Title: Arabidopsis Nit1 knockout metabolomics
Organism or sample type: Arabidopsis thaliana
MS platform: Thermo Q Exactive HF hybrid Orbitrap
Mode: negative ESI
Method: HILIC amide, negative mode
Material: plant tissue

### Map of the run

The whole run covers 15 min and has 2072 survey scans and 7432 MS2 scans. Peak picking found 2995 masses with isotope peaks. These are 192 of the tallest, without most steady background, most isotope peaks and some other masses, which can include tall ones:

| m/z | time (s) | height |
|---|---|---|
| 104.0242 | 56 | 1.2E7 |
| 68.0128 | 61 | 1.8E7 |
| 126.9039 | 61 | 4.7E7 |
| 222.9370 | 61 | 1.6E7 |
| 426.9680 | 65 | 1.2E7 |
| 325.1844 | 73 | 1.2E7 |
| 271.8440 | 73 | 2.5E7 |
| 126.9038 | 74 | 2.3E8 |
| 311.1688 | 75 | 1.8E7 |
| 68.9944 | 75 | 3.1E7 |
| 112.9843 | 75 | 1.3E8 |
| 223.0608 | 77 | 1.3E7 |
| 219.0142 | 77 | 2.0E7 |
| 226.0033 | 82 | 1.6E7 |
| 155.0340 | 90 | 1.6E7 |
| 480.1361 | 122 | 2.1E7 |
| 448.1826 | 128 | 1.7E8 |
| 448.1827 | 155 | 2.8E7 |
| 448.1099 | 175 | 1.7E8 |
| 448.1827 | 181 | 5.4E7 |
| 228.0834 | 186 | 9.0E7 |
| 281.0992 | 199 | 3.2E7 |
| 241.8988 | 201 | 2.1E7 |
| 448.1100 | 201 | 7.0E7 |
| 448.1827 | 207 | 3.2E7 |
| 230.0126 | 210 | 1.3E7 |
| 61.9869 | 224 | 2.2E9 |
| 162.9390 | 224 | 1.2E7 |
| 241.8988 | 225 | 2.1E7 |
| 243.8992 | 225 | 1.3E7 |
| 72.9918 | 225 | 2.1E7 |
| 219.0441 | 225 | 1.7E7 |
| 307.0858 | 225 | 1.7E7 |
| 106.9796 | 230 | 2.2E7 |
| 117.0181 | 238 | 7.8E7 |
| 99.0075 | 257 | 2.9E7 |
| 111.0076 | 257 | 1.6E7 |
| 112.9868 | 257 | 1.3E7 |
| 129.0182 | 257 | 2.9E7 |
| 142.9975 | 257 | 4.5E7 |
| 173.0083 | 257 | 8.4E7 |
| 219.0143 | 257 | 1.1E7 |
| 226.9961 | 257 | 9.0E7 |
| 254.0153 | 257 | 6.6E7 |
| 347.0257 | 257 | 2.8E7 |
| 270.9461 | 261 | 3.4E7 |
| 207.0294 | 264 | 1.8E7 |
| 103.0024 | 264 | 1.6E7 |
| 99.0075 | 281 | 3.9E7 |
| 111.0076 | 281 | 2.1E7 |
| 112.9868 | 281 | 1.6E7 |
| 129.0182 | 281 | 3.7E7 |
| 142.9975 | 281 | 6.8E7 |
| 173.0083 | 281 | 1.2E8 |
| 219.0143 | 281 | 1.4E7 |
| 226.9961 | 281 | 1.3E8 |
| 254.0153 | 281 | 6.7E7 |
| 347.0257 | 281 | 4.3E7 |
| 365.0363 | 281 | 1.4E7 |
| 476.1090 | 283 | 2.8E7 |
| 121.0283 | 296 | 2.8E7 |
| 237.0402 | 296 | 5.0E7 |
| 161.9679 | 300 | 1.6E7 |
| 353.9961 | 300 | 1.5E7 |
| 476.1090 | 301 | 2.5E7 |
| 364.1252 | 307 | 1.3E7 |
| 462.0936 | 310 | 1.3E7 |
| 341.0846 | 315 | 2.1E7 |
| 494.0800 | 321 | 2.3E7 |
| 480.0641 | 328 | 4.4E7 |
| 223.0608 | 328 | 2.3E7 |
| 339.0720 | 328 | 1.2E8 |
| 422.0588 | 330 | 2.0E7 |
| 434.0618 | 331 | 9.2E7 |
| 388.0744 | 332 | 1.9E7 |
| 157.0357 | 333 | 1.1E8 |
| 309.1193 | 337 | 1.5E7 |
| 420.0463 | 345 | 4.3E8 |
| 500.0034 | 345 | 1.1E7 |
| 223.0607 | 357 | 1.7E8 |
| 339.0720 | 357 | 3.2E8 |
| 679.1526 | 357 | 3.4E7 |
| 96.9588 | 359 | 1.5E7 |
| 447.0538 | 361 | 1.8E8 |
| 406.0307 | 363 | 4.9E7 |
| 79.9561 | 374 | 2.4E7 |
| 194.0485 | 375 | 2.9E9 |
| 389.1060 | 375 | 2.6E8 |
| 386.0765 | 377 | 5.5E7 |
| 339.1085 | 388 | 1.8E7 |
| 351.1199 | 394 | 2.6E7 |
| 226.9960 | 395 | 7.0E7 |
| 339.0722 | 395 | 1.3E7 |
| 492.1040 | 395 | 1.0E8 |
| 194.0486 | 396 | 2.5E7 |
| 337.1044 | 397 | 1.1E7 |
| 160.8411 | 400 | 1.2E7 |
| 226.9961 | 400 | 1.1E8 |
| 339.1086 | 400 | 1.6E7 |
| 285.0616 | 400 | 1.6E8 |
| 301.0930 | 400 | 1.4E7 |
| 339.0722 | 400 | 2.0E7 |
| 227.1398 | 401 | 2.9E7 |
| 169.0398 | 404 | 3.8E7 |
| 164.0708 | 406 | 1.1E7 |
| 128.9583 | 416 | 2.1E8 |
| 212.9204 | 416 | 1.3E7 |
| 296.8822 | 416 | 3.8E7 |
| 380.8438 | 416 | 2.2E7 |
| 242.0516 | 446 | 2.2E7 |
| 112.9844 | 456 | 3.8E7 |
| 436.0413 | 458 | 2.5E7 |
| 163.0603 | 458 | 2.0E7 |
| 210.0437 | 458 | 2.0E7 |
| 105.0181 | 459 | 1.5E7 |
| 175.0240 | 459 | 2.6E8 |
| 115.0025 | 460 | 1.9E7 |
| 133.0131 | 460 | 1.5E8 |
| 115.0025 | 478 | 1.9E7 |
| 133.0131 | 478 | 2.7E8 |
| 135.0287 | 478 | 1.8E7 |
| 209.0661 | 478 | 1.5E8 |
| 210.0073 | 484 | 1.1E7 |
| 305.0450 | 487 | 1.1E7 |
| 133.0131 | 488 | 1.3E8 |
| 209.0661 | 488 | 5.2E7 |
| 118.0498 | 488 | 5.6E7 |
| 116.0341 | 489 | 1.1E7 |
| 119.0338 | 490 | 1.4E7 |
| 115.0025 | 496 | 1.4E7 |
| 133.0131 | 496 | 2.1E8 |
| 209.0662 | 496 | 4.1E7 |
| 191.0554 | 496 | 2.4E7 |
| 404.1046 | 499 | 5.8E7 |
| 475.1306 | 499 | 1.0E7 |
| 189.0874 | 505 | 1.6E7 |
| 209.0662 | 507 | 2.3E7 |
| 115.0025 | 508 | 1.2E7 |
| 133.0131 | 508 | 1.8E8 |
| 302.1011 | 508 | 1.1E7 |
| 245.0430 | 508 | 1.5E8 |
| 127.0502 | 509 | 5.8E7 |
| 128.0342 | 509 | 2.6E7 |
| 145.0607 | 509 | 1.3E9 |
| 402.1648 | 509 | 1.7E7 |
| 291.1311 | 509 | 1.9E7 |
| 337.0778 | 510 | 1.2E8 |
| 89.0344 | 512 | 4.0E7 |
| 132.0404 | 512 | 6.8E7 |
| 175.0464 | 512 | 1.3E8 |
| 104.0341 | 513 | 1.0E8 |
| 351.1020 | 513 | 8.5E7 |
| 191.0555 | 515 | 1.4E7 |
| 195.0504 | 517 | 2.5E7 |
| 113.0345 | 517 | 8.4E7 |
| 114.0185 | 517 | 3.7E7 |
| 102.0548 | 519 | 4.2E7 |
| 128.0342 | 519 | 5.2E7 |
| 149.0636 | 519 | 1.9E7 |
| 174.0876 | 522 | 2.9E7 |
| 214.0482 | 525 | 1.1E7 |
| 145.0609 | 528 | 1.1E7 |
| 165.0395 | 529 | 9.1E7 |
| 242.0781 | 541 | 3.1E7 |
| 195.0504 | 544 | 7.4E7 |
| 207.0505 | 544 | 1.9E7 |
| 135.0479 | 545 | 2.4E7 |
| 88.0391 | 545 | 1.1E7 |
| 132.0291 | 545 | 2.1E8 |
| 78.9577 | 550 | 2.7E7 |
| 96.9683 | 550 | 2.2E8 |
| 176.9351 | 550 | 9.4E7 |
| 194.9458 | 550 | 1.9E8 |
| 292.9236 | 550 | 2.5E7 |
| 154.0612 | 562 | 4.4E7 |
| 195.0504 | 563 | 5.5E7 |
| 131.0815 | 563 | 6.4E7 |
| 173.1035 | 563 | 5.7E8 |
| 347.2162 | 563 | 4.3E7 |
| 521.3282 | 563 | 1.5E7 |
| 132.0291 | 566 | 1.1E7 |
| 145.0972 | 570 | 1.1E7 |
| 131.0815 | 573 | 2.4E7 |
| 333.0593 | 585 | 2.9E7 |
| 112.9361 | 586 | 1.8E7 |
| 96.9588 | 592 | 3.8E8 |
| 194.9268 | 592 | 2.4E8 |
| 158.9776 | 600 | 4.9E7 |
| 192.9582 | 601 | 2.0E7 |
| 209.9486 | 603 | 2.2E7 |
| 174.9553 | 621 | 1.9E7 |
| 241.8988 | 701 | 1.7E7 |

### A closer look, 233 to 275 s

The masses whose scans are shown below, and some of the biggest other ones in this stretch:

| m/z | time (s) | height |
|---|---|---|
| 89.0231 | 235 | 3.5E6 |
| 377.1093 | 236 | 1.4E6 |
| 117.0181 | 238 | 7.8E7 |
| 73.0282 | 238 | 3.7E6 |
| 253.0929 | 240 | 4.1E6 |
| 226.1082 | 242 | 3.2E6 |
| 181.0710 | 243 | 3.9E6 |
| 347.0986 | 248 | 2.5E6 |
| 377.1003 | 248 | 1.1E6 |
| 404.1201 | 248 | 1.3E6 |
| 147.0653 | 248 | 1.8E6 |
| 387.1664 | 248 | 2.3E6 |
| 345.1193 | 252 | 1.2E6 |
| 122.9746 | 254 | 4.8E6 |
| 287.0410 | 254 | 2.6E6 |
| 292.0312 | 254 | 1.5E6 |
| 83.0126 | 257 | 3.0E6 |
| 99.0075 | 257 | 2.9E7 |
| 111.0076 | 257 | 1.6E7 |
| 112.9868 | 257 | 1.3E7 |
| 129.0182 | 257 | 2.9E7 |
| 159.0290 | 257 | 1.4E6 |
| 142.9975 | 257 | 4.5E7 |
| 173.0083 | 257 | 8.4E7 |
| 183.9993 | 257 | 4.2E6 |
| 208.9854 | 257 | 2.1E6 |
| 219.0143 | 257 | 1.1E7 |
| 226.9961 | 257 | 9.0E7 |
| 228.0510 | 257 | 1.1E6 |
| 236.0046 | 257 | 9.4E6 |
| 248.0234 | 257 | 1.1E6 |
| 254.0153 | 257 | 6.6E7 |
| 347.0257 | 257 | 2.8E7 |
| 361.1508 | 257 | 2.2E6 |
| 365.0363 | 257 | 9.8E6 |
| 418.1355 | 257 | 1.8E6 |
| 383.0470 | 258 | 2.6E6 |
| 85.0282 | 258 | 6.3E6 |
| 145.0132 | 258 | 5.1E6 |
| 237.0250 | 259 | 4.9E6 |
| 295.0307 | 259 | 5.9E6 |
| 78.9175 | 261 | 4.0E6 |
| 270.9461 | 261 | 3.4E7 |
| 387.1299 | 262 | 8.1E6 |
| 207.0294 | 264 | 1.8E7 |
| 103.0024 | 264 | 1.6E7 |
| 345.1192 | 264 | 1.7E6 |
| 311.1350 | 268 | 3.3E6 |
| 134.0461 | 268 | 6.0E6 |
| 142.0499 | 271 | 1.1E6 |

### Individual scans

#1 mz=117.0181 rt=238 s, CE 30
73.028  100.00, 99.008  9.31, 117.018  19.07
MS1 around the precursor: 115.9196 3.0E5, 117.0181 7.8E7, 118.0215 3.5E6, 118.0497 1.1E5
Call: Ion formula C4H5O4-; adduct and structure open.
Peak formulas, by exact mass: 117.018 = C4H5O4- (precursor) | 99.008 = C4H3O3- loss of H2O | 73.028 = C3H5O2- loss of CO2

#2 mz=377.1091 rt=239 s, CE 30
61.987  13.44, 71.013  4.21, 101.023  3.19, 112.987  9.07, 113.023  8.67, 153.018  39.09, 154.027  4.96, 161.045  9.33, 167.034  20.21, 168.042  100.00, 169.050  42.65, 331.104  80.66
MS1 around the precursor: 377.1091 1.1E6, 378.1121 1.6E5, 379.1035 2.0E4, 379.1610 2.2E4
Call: Ion formula C15H21O11-; adduct and structure open.
Peak formulas, by exact mass: 169.050 = C8H9O4- | 167.034 = C8H7O4- | 161.045 = C6H9O5- | 153.018 = C7H5O4- | 113.023 = C5H5O3- | 112.987 = C4HO4- | 71.013 = C3H3O2-

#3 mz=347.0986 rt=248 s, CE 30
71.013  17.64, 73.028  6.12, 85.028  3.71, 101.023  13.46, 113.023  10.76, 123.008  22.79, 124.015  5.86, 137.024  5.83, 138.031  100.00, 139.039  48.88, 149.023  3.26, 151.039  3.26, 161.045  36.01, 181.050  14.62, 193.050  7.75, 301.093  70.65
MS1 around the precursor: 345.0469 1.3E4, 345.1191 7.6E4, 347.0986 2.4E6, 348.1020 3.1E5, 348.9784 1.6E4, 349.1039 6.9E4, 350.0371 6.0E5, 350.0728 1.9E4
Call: Ion formula C14H19O10-; adduct and structure open.
Peak formulas, by exact mass: 193.050 = C10H9O4- | 181.050 = C9H9O4- | 161.045 = C6H9O5- | 139.039 = C7H7O3- | 137.024 = C7H5O3- | 113.023 = C5H5O3- | 101.023 = C4H5O3- | 73.028 = C3H5O2- | 71.013 = C3H3O2-

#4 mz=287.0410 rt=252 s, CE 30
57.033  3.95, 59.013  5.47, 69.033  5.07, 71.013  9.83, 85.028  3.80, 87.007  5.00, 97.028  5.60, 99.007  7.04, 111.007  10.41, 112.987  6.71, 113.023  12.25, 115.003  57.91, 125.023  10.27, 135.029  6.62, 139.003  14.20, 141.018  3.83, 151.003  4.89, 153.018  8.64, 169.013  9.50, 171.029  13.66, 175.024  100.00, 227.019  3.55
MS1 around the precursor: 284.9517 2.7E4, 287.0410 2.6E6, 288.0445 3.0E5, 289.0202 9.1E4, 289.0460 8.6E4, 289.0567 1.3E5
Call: Tentative composition C11H11O9-.
Peak formulas, by exact mass: 175.024 = C6H7O6- | 171.029 = C7H7O5- | 169.013 = C7H5O5- | 153.018 = C7H5O4- | 135.029 = C4H7O5- | 125.023 = C6H5O3- | 115.003 = C4H3O4- | 113.023 = C5H5O3- | 112.987 = C4HO4- | 111.007 = C5H3O3- | 99.007 = C4H3O3- | 97.028 = C5H5O2- | 87.007 = C3H3O3- | 71.013 = C3H3O2- | 69.033 = C4H5O- | 59.013 = C2H3O2-

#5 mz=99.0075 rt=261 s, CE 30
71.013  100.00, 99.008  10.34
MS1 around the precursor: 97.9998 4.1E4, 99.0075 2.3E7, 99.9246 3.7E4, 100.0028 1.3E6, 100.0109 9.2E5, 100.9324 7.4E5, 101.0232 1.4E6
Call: Neutral losses: CO to 71.013. Fragments with one fitting formula: 71.013 C3H3O2-. No confident formula. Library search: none.

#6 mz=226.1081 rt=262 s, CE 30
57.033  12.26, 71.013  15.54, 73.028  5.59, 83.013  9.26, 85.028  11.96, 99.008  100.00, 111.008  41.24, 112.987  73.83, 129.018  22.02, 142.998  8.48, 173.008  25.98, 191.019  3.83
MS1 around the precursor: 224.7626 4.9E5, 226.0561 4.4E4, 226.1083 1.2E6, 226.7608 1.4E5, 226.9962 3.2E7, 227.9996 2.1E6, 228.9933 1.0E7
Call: Ion formula C11H16NO4-; adduct and structure open. This scan alone may not settle the call.
Peak formulas, by exact mass: 129.018 = C5H5O4- loss of C6H11N | 112.987 = C4HO4- | 111.008 = C5H3O3- | 99.008 = C4H3O3- | 85.028 = C4H5O2- | 83.013 = C4H3O2- | 73.028 = C3H5O2- | 71.013 = C3H3O2- | 57.033 = C3H5O-

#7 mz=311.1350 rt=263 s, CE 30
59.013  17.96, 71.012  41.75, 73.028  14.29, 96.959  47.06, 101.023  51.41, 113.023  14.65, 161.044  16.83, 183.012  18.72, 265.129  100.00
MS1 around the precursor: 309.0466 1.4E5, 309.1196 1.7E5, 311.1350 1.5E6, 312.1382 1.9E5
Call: Ion formula C12H23O9-; adduct and structure open.
Peak formulas, by exact mass: 183.012 = C4H7O8- | 161.044 = C6H9O5- | 113.023 = C5H5O3- | 101.023 = C4H5O3- | 73.028 = C3H5O2- | 71.012 = C3H3O2- | 59.013 = C2H3O2-

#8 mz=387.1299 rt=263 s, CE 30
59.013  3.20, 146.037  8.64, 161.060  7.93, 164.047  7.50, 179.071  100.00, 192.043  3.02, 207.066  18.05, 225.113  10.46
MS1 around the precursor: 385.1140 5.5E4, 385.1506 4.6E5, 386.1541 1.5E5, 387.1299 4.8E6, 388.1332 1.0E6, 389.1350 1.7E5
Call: C17H23O10-; most likely C17H24O10 as [M-H]-. No structure assigned.
Peak formulas, by exact mass: 225.113 = C12H17O4- | 207.066 = C11H11O4- | 179.071 = C10H11O3- | 161.060 = C10H9O2-

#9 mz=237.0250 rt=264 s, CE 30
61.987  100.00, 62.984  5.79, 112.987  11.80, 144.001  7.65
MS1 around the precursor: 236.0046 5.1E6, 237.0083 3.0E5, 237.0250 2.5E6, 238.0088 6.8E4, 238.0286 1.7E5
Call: Likely inorganic or metal-containing ion.

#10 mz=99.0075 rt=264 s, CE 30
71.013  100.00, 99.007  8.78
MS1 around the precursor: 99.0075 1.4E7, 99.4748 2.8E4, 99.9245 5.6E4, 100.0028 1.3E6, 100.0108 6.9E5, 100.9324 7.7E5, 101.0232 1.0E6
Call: Neutral losses: CO to 71.013. Fragments with one fitting formula: 71.013 C3H3O2-. No confident formula. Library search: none.

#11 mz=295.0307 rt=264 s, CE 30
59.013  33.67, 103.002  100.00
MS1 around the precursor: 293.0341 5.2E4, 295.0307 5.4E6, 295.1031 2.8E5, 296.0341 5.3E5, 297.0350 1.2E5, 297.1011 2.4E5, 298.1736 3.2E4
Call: Tentative composition C9H11O11-. This scan alone may not settle the call.
Peak formulas, by exact mass: 103.002 = C3H3O4- | 59.013 = C2H3O2-
Structure candidates for C9H12O11 [M-H]-, most likely first: O=C1OC(O)(CO)C(=O)OC(O)(CO)C(=O)OC1CO: 0.10 | O=COC1OC(OC(C(=O)O)C(=O)O)C(O)C(O)C1O: 0.05 | none of these: 0.85

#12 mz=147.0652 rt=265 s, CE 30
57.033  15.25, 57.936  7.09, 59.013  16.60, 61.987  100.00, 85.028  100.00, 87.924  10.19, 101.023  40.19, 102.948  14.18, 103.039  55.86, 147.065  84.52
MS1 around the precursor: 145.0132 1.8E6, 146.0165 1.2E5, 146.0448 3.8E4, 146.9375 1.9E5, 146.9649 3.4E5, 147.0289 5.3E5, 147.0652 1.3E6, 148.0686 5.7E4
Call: Ion formula C6H11O4-; adduct and structure open.
Peak formulas, by exact mass: 147.065 = C6H11O4- (precursor) | 103.039 = C4H7O3- loss of C2H4O | 101.023 = C4H5O3- loss of C2H6O | 85.028 = C4H5O2- loss of C2H6O2 | 59.013 = C2H3O2- loss of C4H8O2 | 57.033 = C3H5O- loss of C3H6O3

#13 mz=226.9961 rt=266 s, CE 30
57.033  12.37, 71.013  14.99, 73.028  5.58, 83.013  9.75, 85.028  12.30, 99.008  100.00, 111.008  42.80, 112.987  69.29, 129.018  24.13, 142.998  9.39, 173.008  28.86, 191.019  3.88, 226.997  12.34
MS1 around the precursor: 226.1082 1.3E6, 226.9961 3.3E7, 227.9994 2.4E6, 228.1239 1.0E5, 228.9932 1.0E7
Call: C6H8ClO7-; most likely C6H9ClO7 as [M-H]-. No structure assigned.
Peak formulas, by exact mass: 226.997 = C6H8ClO7- (precursor) | 173.008 = C6H5O6- | 142.998 = C5H3O5- | 129.018 = C5H5O4- loss of CH3ClO3 | 112.987 = C4HO4- | 111.008 = C5H3O3- | 99.008 = C4H3O3- | 85.028 = C4H5O2- | 83.013 = C4H3O2- | 73.028 = C3H5O2- | 71.013 = C3H3O2- | 57.033 = C3H5O-
Structure candidates, most likely first: O=C1OC(C(O)CO)C2(O)OC12O as [M+Cl]-: 0.08 | 5-[(1S)-1,2-dihydroxyethyl]-4-hydroperoxyoxolane-2,3-dione, O=C1OC(C(O)CO)C(OO)C1=O as [M+Cl]-: 0.07 | 5-[(1S)-1,2-dihydroxyethyl]-3,3-dihydroxyoxolane-2,4-dione, O=C1OC(C(O)CO)C(=O)C1(O)O as [M+Cl]-: 0.06 | O=C(O)C(O)C(O)C(Cl)C(O)C(=O)O as [M-H]- (in silico): 0.04 | none of these: 0.75

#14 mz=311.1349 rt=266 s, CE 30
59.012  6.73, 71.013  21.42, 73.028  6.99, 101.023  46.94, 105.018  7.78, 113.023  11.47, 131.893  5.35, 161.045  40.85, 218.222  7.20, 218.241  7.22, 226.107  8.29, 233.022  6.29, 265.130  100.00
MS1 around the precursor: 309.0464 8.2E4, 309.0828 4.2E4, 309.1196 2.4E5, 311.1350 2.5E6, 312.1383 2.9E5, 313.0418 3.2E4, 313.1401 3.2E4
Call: Ion formula C12H23O9-; adduct and structure open.
Peak formulas, by exact mass: 161.045 = C6H9O5- | 113.023 = C5H5O3- | 105.018 = C3H5O4- | 101.023 = C4H5O3- | 73.028 = C3H5O2- | 71.013 = C3H3O2- | 59.012 = C2H3O2-

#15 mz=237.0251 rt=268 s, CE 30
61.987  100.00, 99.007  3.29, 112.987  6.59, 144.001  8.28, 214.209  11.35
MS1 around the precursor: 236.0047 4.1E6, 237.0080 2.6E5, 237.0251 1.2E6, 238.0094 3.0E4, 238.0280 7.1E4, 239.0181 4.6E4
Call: Likely inorganic or metal-containing ion.

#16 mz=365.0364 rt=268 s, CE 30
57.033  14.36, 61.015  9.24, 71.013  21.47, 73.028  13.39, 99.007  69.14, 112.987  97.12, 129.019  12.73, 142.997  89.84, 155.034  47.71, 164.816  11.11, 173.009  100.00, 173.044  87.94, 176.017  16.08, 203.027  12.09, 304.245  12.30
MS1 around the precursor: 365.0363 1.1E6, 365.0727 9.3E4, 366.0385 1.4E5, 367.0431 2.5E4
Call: Tentative composition C12H13O13-. Another ion of the same compound would help confirm this.
Peak formulas, by exact mass: 173.044 = C7H9O5- | 173.009 = C6H5O6- | 155.034 = C7H7O4- | 142.997 = C5H3O5- | 129.019 = C5H5O4- | 112.987 = C4HO4- | 99.007 = C4H3O3- | 73.028 = C3H5O2- | 71.013 = C3H3O2- | 57.033 = C3H5O-

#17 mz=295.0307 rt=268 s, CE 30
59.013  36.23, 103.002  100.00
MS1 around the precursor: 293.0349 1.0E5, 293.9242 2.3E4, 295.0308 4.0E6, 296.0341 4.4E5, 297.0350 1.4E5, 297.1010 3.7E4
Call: Tentative composition C9H11O11-. This scan alone may not settle the call.
Peak formulas, by exact mass: 103.002 = C3H3O4- | 59.013 = C2H3O2-
Structure candidates for C9H12O11 [M-H]-, most likely first: O=C1OC(O)(CO)C(=O)OC(O)(CO)C(=O)OC1CO: 0.10 | O=COC1OC(OC(C(=O)O)C(=O)O)C(O)C(O)C1O: 0.05 | none of these: 0.85

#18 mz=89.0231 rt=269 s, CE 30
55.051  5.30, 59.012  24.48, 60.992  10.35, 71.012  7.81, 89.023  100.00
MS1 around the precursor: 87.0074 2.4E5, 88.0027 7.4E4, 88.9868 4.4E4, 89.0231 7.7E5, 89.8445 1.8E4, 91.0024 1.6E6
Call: C3H5O3-; most likely C3H6O3 as [M-H]-. No structure assigned.
Peak formulas, by exact mass: 89.023 = C3H5O3- (precursor) | 71.012 = C3H3O2- loss of H2O | 60.992 = CHO3- loss of C2H4 | 59.012 = C2H3O2- loss of CH2O
Structure candidates for C3H6O3 [M-H]-, most likely first: Glyceraldehyde, O=CC(O)CO: 0.16 | none of these: 0.84

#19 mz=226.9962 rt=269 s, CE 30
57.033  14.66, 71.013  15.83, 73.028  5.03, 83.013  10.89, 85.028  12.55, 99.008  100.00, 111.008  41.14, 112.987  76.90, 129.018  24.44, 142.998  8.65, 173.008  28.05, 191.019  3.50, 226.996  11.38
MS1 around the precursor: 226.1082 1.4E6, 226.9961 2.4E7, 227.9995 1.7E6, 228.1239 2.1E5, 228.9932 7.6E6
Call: C6H8ClO7-; most likely C6H9ClO7 as [M-H]-. No structure assigned.
Peak formulas, by exact mass: 226.996 = C6H8ClO7- (precursor) | 173.008 = C6H5O6- | 142.998 = C5H3O5- | 129.018 = C5H5O4- loss of CH3ClO3 | 112.987 = C4HO4- | 111.008 = C5H3O3- | 99.008 = C4H3O3- | 85.028 = C4H5O2- | 83.013 = C4H3O2- | 73.028 = C3H5O2- | 71.013 = C3H3O2- | 57.033 = C3H5O-
Structure candidates, most likely first: O=C1OC(C(O)CO)C2(O)OC12O as [M+Cl]-: 0.08 | 5-[(1S)-1,2-dihydroxyethyl]-4-hydroperoxyoxolane-2,3-dione, O=C1OC(C(O)CO)C(OO)C1=O as [M+Cl]-: 0.07 | 5-[(1S)-1,2-dihydroxyethyl]-3,3-dihydroxyoxolane-2,4-dione, O=C1OC(C(O)CO)C(=O)C1(O)O as [M+Cl]-: 0.06 | O=C(O)C(O)C(O)C(Cl)C(O)C(=O)O as [M-H]- (in silico): 0.04 | none of these: 0.75

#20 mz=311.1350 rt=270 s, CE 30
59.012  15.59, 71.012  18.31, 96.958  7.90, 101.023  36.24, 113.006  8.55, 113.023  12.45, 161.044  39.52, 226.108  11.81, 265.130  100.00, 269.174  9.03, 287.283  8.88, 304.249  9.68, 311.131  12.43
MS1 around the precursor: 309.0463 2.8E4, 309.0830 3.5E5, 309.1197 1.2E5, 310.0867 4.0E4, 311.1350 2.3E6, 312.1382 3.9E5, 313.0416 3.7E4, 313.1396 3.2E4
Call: Tentative composition C12H23O9-. This scan alone may not settle the call.
Peak formulas, by exact mass: 311.131 = C12H23O9- (precursor) | 161.044 = C6H9O5- | 113.023 = C5H5O3- | 101.023 = C4H5O3- | 71.012 = C3H3O2- | 59.012 = C2H3O2-

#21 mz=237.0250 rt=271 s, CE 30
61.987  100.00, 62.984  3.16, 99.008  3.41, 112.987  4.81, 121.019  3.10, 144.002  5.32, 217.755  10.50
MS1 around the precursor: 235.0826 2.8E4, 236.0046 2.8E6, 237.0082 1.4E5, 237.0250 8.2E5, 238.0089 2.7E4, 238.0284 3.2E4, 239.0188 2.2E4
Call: Likely inorganic or metal-containing ion.

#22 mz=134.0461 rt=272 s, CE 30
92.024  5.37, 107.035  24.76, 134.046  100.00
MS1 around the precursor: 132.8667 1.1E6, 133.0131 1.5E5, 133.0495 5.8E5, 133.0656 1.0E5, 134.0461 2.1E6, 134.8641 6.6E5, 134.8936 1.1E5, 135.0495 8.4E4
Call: C5H4N5-; most likely C5H5N5 as [M-H]-. No structure assigned. This scan alone may not settle the call.
Peak formulas, by exact mass: 134.046 = C5H4N5- (precursor) | 107.035 = C4H3N4- loss of HCN | 92.024 = C4H2N3- loss of CH2N2
Structure candidates for C5H5N5 [M-H]-, most likely first: Adenine, Nc1nc[nH]c2ncnc1-2: 0.29 | 1H-Pyrazolo[3,4-d]pyrimidin-4-amine, Nc1ncnc2[nH]ncc12: 0.06 | none of these: 0.65

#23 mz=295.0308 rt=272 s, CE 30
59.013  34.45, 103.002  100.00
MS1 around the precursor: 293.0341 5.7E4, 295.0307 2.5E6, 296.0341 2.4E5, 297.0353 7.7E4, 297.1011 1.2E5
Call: Tentative composition C9H11O11-. This scan alone may not settle the call.
Peak formulas, by exact mass: 103.002 = C3H3O4- | 59.013 = C2H3O2-
Structure candidates for C9H12O11 [M-H]-, most likely first: O=COC1OC(OC(C(=O)O)C(=O)O)C(O)C(O)C1O: 0.17 | O=C1OC(O)(CO)C(=O)OC(O)(CO)C(=O)OC1CO: 0.07 | none of these: 0.76

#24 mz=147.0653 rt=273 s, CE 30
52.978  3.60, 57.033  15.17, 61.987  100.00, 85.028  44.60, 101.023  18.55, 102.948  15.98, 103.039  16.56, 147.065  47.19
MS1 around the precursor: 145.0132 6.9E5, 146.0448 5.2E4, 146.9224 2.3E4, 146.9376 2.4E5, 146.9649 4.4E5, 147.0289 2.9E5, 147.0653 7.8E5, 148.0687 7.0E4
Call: Ion formula C6H11O4-; adduct and structure open. The spectrum may be mixed.

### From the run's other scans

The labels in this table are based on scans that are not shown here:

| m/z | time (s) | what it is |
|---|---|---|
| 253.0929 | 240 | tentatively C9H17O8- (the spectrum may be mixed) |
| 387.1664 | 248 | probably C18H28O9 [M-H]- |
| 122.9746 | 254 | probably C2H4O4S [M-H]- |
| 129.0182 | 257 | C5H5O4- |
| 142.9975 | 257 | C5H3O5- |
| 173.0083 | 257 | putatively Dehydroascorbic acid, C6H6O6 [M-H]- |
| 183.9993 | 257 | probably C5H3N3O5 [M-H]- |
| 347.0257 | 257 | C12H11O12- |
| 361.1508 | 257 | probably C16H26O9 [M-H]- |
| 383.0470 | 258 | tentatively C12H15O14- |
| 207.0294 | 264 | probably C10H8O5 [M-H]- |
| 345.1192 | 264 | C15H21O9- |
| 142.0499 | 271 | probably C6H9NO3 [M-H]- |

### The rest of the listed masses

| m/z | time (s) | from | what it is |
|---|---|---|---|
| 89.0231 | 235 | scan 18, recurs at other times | probably C3H6O3 [M-H]- (perhaps background, or a peak's tail) |
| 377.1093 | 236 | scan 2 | C15H21O11- |
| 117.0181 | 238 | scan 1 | C4H5O4- |
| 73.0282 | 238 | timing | probably an in-source fragment of the molecule that gives 117.0181 (C4H5O4-) |
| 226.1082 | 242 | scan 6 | probably C11H16NO4- |
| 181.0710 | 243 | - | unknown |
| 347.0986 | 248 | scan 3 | C14H19O10- |
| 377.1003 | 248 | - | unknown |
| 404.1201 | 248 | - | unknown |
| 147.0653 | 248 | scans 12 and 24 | C6H11O4- |
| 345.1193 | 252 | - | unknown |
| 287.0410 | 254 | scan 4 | tentatively C11H11O9- |
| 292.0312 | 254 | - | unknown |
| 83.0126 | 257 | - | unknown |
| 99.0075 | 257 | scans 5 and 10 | unknown |
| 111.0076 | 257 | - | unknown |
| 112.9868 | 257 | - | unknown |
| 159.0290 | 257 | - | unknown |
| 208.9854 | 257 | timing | probably [M+Cl]- of the molecule that gives 173.0083 (putatively Dehydroascorbic acid) |
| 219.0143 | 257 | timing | probably [M+HCOO]- of the molecule that gives 173.0083 (putatively Dehydroascorbic acid) |
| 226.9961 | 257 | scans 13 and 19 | probably C6H9ClO7 [M-H]- |
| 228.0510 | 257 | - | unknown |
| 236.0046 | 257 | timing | probably [M+NO3]- of the molecule that gives 173.0083 (putatively Dehydroascorbic acid) |
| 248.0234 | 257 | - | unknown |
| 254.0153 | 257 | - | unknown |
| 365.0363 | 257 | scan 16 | tentatively C12H13O13- |
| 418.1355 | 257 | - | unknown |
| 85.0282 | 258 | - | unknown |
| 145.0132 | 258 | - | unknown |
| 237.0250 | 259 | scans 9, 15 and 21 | probably an inorganic or metal-containing ion |
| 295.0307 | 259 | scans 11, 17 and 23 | tentatively C9H11O11- |
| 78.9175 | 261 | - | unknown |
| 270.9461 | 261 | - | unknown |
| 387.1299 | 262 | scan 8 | probably C17H24O10 [M-H]- |
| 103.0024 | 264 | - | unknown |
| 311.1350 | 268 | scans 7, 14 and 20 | C12H23O9- |
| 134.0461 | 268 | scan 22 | probably C5H5N5 [M-H]- |

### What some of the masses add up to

- At 257 s, 4 masses probably come from one molecule, putatively Dehydroascorbic acid (C6H6O6): 173.0083 [M-H]-, 219.0143 [M+HCOO]-, 208.9854 [M+Cl]- and 236.0046 [M+NO3]-.